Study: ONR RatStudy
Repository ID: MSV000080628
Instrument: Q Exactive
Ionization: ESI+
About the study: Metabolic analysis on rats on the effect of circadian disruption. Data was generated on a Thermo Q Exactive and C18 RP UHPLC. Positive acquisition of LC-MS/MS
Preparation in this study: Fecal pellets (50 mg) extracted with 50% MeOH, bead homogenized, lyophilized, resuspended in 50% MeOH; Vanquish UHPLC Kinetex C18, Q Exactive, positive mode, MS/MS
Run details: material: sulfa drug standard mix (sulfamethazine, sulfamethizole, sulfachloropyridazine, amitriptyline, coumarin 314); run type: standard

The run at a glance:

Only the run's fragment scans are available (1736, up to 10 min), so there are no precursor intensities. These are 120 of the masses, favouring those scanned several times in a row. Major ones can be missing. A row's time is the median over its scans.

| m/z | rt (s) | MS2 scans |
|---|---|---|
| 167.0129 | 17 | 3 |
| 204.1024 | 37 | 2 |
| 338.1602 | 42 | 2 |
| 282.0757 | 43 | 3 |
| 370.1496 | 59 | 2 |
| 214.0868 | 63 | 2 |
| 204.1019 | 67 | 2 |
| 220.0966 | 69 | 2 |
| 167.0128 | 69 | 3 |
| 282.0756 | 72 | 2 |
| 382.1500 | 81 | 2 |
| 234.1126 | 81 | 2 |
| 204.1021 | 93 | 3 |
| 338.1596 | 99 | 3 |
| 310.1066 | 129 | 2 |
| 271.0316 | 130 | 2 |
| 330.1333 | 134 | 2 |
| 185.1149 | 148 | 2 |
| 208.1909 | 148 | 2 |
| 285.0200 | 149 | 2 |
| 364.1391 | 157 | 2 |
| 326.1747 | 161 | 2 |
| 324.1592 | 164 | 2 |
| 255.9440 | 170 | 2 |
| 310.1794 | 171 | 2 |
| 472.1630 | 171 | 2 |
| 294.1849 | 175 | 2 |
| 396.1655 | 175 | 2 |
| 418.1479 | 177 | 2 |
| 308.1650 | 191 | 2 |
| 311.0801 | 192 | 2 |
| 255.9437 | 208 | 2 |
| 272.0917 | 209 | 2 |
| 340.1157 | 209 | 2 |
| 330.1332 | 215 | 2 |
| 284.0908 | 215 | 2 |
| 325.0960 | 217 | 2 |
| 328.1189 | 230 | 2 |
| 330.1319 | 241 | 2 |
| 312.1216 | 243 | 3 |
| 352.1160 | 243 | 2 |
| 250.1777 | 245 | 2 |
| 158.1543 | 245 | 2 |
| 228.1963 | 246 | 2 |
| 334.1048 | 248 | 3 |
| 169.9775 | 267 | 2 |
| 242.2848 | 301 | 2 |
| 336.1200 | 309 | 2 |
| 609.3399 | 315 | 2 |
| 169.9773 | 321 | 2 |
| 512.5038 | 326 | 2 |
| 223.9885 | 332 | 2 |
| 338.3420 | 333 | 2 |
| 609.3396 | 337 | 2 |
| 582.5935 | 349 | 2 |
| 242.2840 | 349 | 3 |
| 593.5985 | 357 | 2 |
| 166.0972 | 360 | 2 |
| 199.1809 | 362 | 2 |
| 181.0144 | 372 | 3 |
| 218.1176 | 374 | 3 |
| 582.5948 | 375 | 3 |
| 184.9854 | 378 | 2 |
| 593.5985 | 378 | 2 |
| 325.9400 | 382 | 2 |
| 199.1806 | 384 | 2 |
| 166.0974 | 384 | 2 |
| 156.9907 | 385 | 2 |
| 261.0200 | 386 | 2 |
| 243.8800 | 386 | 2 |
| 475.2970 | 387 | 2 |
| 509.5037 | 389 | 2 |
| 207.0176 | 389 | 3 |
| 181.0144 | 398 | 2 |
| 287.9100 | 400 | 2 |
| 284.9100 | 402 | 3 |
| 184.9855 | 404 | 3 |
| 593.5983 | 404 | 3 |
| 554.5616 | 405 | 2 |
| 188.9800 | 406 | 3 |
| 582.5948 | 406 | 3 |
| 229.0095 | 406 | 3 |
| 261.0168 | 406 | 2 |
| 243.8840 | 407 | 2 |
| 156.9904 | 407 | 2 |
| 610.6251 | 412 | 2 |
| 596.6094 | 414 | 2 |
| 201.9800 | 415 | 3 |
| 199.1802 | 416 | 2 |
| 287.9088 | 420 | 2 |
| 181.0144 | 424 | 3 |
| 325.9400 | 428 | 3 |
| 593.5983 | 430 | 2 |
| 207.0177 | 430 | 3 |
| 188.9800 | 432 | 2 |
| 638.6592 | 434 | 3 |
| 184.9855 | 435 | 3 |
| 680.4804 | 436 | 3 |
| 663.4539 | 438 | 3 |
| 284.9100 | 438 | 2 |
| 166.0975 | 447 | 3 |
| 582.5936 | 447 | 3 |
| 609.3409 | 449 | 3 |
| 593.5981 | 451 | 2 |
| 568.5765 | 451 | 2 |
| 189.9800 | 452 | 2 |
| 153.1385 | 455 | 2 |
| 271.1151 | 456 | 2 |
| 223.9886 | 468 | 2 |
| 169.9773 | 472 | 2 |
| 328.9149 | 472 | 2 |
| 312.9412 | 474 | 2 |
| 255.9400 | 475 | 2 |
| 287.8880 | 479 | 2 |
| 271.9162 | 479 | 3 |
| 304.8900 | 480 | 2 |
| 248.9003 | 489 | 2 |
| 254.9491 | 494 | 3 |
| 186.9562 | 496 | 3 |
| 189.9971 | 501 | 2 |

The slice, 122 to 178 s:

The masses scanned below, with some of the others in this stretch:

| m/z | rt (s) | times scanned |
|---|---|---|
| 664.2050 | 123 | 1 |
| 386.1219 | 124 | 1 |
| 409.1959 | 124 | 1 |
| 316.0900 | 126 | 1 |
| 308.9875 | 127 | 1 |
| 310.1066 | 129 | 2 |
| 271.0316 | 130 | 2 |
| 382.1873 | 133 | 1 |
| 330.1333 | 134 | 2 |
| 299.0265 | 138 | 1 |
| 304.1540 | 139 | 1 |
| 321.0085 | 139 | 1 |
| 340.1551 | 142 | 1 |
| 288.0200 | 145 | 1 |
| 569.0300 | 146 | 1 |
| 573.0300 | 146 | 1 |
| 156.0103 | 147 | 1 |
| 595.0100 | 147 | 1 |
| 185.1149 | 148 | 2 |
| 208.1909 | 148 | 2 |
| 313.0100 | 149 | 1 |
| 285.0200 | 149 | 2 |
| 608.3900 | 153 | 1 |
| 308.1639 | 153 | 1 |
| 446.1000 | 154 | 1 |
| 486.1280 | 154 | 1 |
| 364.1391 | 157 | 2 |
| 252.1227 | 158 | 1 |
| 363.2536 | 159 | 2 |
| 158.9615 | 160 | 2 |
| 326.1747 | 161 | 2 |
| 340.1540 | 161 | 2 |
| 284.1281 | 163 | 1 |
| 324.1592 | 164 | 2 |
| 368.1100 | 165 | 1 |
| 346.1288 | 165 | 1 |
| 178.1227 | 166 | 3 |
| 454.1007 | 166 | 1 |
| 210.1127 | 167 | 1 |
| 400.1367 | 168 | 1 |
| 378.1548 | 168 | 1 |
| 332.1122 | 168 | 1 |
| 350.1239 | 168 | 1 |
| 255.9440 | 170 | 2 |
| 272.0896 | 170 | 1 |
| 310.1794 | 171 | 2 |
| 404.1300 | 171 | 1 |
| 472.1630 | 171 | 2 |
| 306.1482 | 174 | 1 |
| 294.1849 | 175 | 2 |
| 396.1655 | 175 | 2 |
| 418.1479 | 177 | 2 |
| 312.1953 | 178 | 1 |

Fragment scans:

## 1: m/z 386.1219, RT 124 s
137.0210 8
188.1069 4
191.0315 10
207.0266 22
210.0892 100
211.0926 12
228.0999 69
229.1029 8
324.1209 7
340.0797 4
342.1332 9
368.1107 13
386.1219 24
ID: Ion C18H21NNaO7+, likely [M+Na]+ of C18H21NO7; structure open.
Peak formulas, by exact mass: 386.1219 C18H21NNaO7+ (precursor) | 368.1107 C18H19NNaO6+ loss of H2O | 342.1332 C17H21NNaO5+ loss of CO2 | 340.0797 C16H15NNaO6+ loss of C2H6O | 324.1209 C17H19NNaO4+ loss of CH2O3 | 228.0999 C12H15NNaO2+ | 210.0892 C12H13NNaO+ | 207.0266 C8H8NaO5+ | 191.0315 C8H8NaO4+ | 188.1069 C12H14NO+ | 137.0210 C5H6NaO3+

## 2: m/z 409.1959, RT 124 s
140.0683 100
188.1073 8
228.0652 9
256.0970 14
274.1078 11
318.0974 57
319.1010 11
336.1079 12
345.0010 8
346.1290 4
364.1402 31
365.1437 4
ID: Unassigned.

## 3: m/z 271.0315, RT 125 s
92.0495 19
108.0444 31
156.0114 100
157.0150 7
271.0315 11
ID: sulfamethizole, C9H10N4O2S2, [M+H]+, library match (level 2). SMILES Cc1nnc(NS(=O)(=O)c2ccc(N)cc2)s1. (Benzenoids > Benzene and substituted derivatives).
Peak formulas, by exact mass: 271.0315 C9H11N4O2S2+ (precursor) | 156.0114 C6H6NO2S+ from *S(=O)(=O)c1ccc(N)cc1 | 108.0444 C6H6NO+ | 92.0495 C6H6N+ from *c1ccc(N)cc1

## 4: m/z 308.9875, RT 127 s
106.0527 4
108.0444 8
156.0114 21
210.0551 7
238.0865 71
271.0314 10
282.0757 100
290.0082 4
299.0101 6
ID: Appears at about the same time as scan 3, and together they fit one molecule, C9H10N4O2S2, as [M+H]+ there and [M+K]+ here. The ion is then C9H10KN4O2S2+.

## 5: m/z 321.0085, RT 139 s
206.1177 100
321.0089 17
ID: Composition C10H10N4NaO3S2+; not identified further. This ion alone may not settle the call. Much of the strong signal is not assigned to this ion.

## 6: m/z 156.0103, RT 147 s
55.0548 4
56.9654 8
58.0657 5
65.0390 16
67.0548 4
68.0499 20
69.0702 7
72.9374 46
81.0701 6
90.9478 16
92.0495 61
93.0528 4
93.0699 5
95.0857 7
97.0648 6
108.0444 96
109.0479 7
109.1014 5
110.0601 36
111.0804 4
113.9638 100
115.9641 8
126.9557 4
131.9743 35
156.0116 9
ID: Ion C6H6NO2S+, likely [M+H]+ of C6H5NO2S; structure open.
Peak formulas, by exact mass: 156.0116 C6H6NO2S+ (precursor) | 113.9638 C3NO2S+ loss of C3H6 | 108.0444 C6H6NO+ loss of OS | 92.0495 C6H6N+ loss of O2S | 68.0499 C4H6N+ loss of C2O2S | 65.0390 C5H5+ loss of CHNO2S

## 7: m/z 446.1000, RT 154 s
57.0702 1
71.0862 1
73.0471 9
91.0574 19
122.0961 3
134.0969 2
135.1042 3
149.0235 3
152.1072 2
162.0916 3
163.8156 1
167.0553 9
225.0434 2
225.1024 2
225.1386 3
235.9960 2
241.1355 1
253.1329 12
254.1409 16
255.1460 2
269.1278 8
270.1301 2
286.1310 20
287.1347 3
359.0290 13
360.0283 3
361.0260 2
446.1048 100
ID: Fragments with one fitting formula: 134.0969 C9H12N+, 122.0961 C8H12N+, 71.0862 C5H11+, 57.0702 C4H9+.

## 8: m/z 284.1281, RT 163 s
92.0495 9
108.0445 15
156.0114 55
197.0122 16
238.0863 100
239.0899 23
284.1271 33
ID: Ion C17H18NO3+, likely [M+H]+ of C17H17NO3; structure open.
Peak formulas, by exact mass: 284.1271 C17H18NO3+ (precursor) | 238.0863 C15H12NO2+ loss of C2H6O | 108.0445 C6H6NO+ | 92.0495 C6H6N+

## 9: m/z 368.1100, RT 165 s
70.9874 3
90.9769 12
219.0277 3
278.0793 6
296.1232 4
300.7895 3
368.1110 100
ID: Best ion formula, uncertain: C18H19NNaO6+. This ion alone may not settle the call.

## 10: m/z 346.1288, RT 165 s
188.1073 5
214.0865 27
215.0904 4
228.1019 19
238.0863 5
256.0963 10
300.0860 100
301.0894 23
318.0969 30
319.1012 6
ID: Ion C18H20NO6+, likely [M+H]+ of C18H19NO6; structure open. This scan alone may not settle the call.
Peak formulas, by exact mass: 318.0969 C16H16NO6+ loss of C2H4 | 300.0860 C16H14NO5+ loss of C2H6O | 256.0963 C15H14NO3+ loss of C3H6O3 | 238.0863 C15H12NO2+ | 228.1019 C14H14NO2+ | 214.0865 C13H12NO2+ | 188.1073 C12H14NO+

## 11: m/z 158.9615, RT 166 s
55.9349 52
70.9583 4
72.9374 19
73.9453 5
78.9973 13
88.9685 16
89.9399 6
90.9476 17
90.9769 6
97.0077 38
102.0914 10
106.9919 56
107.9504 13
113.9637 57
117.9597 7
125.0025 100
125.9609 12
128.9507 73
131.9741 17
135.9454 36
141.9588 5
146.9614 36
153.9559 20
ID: Likely salt cluster ion.

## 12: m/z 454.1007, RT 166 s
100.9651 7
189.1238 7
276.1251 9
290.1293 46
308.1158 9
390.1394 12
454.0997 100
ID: [M+H]+ of C21H19N5O3S2, probably Cc1ccc(-n2[nH]c(C)c(C=Nc3ccc(S(=O)(=O)Nc4nccs4)cc3)c2=O)cc1.
Structure candidates for C21H19N5O3S2 [M+H]+, most likely first: Cc1ccc(-n2[nH]c(C)c(C=Nc3ccc(S(=O)(=O)Nc4nccs4)cc3)c2=O)cc1 (70%) | none of these (30%)
Peak formulas, by exact mass: 454.0997 C21H20N5O3S2+ (precursor) | 390.1394 C21H20N5OS+ loss of O2S | 290.1293 C18H16N3O+ from *c1ccc(N=Cc2c(C)[nH]n(-c3ccc(C)cc3)c2=O)cc1 | 276.1251 C16H14N5+

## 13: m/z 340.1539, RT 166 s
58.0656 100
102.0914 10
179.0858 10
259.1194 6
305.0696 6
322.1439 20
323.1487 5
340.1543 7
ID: Composition C20H22NO4+; not identified further. This scan alone may not settle the call.
Peak formulas, by exact mass: 340.1543 C20H22NO4+ (precursor) | 322.1439 C20H20NO3+ loss of H2O | 179.0858 C14H11+ | 102.0914 C5H12NO+ | 58.0656 C3H8N+

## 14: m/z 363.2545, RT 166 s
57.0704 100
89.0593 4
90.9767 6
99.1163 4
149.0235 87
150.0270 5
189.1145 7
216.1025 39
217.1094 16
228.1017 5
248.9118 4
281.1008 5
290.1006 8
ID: Best ion formula, uncertain: C22H35O4+. This scan alone may not settle the call.
Structure candidates for C22H34O4 [M+H]+, most likely first: Diisoheptyl phthalate, CC(C)CCCCOC(=O)c1ccccc1C(=O)OCCCCC(C)C (15%) | Diheptyl phthalate, CCCCCCCOC(=O)c1ccccc1C(=O)OCCCCCCC (11%) | none of these (74%)
Peak formulas, by exact mass: 149.0235 C8H5O3+ | 99.1163 C7H15+ | 57.0704 C4H9+

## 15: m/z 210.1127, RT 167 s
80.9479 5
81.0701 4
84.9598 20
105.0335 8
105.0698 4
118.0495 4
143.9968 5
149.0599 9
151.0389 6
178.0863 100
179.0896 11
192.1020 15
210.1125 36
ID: Ion C11H16NO3+, likely [M+H]+ of C11H15NO3; structure open.
Peak formulas, by exact mass: 210.1125 C11H16NO3+ (precursor) | 192.1020 C11H14NO2+ loss of H2O | 178.0863 C10H12NO2+ loss of CH4O | 151.0389 C8H7O3+ loss of C3H9N | 149.0599 C9H9O2+ loss of C2H7NO | 118.0495 C4H8NO3+ loss of C7H8 | 105.0698 C8H9+ | 105.0335 C7H5O+ | 81.0701 C6H9+

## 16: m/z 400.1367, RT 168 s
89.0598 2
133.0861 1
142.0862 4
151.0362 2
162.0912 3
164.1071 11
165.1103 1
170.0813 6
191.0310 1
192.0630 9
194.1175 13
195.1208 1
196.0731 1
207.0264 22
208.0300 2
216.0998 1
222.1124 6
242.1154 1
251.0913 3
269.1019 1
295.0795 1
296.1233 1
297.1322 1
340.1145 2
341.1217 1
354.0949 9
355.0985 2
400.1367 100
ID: Losses from the precursor: C2H6O to 354.0949. Fragments with one fitting formula: 89.0598 C4H9O2+. Tentative formulas, best first: C19H23NNaO7+, score 0.30; C17H26N3O4S2+, score 0.12.

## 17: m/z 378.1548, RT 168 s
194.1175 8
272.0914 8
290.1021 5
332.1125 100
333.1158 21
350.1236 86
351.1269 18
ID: Best ion formula, uncertain: C19H24NO7+.
Peak formulas, by exact mass: 350.1236 C17H20NO7+ loss of C2H4 | 332.1125 C17H18NO6+ loss of C2H6O | 290.1021 C15H16NO5+ loss of C4H8O2 | 272.0914 C15H14NO4+ | 194.1175 C11H16NO2+

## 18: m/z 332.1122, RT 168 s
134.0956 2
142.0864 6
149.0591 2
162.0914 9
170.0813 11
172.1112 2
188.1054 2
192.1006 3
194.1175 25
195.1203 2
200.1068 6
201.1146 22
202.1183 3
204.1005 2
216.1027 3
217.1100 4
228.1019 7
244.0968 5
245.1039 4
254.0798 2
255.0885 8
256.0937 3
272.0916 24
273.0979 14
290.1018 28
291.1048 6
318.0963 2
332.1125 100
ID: Best ion formula, uncertain: C17H18NO6+.
Peak formulas, by exact mass: 332.1125 C17H18NO6+ (precursor) | 318.0963 C16H16NO6+ loss of CH2 | 290.1018 C15H16NO5+ loss of C2H2O | 272.0916 C15H14NO4+ loss of C2H4O2 | 255.0885 C15H13NO3+• | 254.0798 C15H12NO3+ loss of C2H6O3 | 245.1039 C14H15NO3+• | 244.0968 C14H14NO3+ loss of C3H4O3 | 228.1019 C14H14NO2+ | 217.1100 C13H15NO2+• | 216.1027 C13H14NO2+ | 201.1146 C13H15NO+• | 200.1068 C13H14NO+ | 172.1112 C12H14N+ | 170.0813 C8H12NO3+ | 162.0914 C10H12NO+ | 149.0591 C9H9O2+ | 142.0864 C7H12NO2+ | 134.0956 C9H12N+

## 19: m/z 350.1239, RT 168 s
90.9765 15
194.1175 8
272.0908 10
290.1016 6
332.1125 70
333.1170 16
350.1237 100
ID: Losses from the precursor: H2O to 332.1125. Tentative formulas, best first: C17H20NO7+, score 0.92. Top candidate: [M+H]+ of C17H19NO7. Under C17H20NO7+: assigned product ions: 332.1125 C17H18NO6+, 290.1016 C15H16NO5+, 272.0908 C15H14NO4+, 194.1175 C11H16NO2+.

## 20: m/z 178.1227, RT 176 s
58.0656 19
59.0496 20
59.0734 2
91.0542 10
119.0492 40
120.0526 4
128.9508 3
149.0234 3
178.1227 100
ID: Tentatively trimethyl(phenacyl)azanium, C[N+](C)(C)CC(=O)c1ccccc1 (C11H16NO, [M]+).
Structure candidates for C11H16NO [M]+, most likely first: trimethyl(phenacyl)azanium, C[N+](C)(C)CC(=O)c1ccccc1 (61%) | none of these (39%)
Peak formulas, by exact mass: 178.1227 C11H16NO+ (precursor) | 119.0492 C8H7O+ loss of C3H9N | 91.0542 C7H7+ loss of C4H9NO | 59.0496 C3H7O+ | 58.0656 C3H8N+

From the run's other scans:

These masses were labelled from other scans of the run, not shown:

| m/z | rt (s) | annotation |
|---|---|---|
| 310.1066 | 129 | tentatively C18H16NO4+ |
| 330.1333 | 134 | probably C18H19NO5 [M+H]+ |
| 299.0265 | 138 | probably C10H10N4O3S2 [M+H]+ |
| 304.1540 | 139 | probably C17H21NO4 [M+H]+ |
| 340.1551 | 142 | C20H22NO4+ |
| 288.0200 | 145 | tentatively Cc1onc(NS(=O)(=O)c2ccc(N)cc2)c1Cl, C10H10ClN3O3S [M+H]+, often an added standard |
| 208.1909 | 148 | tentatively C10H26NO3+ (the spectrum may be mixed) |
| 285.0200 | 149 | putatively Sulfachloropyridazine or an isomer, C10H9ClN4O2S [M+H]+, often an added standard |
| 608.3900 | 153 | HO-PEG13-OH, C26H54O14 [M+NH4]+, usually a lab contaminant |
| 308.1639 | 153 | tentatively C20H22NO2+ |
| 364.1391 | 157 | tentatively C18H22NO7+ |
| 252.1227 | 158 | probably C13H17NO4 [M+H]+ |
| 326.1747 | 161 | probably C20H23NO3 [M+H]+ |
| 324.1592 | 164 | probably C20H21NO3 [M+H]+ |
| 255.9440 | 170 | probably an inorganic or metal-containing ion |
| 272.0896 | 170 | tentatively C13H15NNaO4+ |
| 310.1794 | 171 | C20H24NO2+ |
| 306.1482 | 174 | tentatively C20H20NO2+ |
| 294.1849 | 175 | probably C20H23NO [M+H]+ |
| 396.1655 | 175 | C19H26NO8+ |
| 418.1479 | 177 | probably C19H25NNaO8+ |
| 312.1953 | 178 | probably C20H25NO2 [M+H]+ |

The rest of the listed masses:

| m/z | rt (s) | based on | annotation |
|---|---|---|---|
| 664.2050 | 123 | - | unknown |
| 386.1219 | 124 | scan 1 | probably C18H21NO7 [M+Na]+ |
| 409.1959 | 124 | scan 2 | unknown |
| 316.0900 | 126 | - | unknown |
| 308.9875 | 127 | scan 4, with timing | probably [M+K]+ of the molecule that gives 271.0316 (putatively sulfamethizole), often an added standard |
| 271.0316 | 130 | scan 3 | putatively sulfamethizole, C9H10N4O2S2 [M+H]+, often an added standard |
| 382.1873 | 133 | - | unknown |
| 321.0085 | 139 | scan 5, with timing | probably [M+Na]+ of the molecule that gives 299.0265 (C10H10N4O3S2) |
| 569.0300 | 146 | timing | probably [2M+H]+ of the molecule that gives 285.0200 (putatively Sulfachloropyridazine or an isomer), often an added standard |
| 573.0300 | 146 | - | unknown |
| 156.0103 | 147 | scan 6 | probably C6H5NO2S [M+H]+ |
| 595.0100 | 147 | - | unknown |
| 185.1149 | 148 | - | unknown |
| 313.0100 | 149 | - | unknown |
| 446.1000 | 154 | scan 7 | unknown |
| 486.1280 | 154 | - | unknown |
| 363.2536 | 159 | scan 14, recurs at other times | tentatively C22H35O4+ (perhaps background, or a peak's tail) |
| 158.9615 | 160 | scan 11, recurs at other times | probably a salt cluster ion (perhaps background, or a peak's tail) |
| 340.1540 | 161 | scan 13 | probably C20H22NO4+ |
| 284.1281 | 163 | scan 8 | probably C17H17NO3 [M+H]+ |
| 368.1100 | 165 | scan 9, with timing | probably [M+Na]+ of the molecule that gives 346.1288 (C18H19NO6) |
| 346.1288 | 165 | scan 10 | probably C18H19NO6 [M+H]+ |
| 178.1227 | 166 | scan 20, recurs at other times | tentatively trimethyl(phenacyl)azanium, C11H16NO [M]+ (perhaps background, or a peak's tail) |
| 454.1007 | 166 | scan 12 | likely Cc1ccc(-n2[nH]c(C)c(C=Nc3ccc(S(=O)(=O)Nc4nccs4)cc3)c2=O)cc1, C21H19N5O3S2 [M+H]+ |
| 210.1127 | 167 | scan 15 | probably C11H15NO3 [M+H]+ |
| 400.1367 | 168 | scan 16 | unknown |
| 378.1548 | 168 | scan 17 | tentatively C19H24NO7+ |
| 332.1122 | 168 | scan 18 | tentatively C17H18NO6+ |
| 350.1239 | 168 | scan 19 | unknown |
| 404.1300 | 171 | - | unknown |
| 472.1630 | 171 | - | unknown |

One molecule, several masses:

- At 130 s, 2 masses probably come from one molecule, putatively sulfamethizole (C9H10N4O2S2), often an added standard: 271.0316 [M+H]+ and 308.9875 [M+K]+.
- At 138 s, 2 masses probably come from one molecule, C10H10N4O3S2: 299.0265 [M+H]+ and 321.0085 [M+Na]+.
- At 149 s, 2 masses probably come from one molecule, putatively Sulfachloropyridazine or an isomer (C10H9ClN4O2S), often an added standard: 285.0200 [M+H]+ and 569.0300 [2M+H]+.
- At 165 s, 2 masses probably come from one molecule, C18H19NO6: 346.1288 [M+H]+ and 368.1100 [M+Na]+.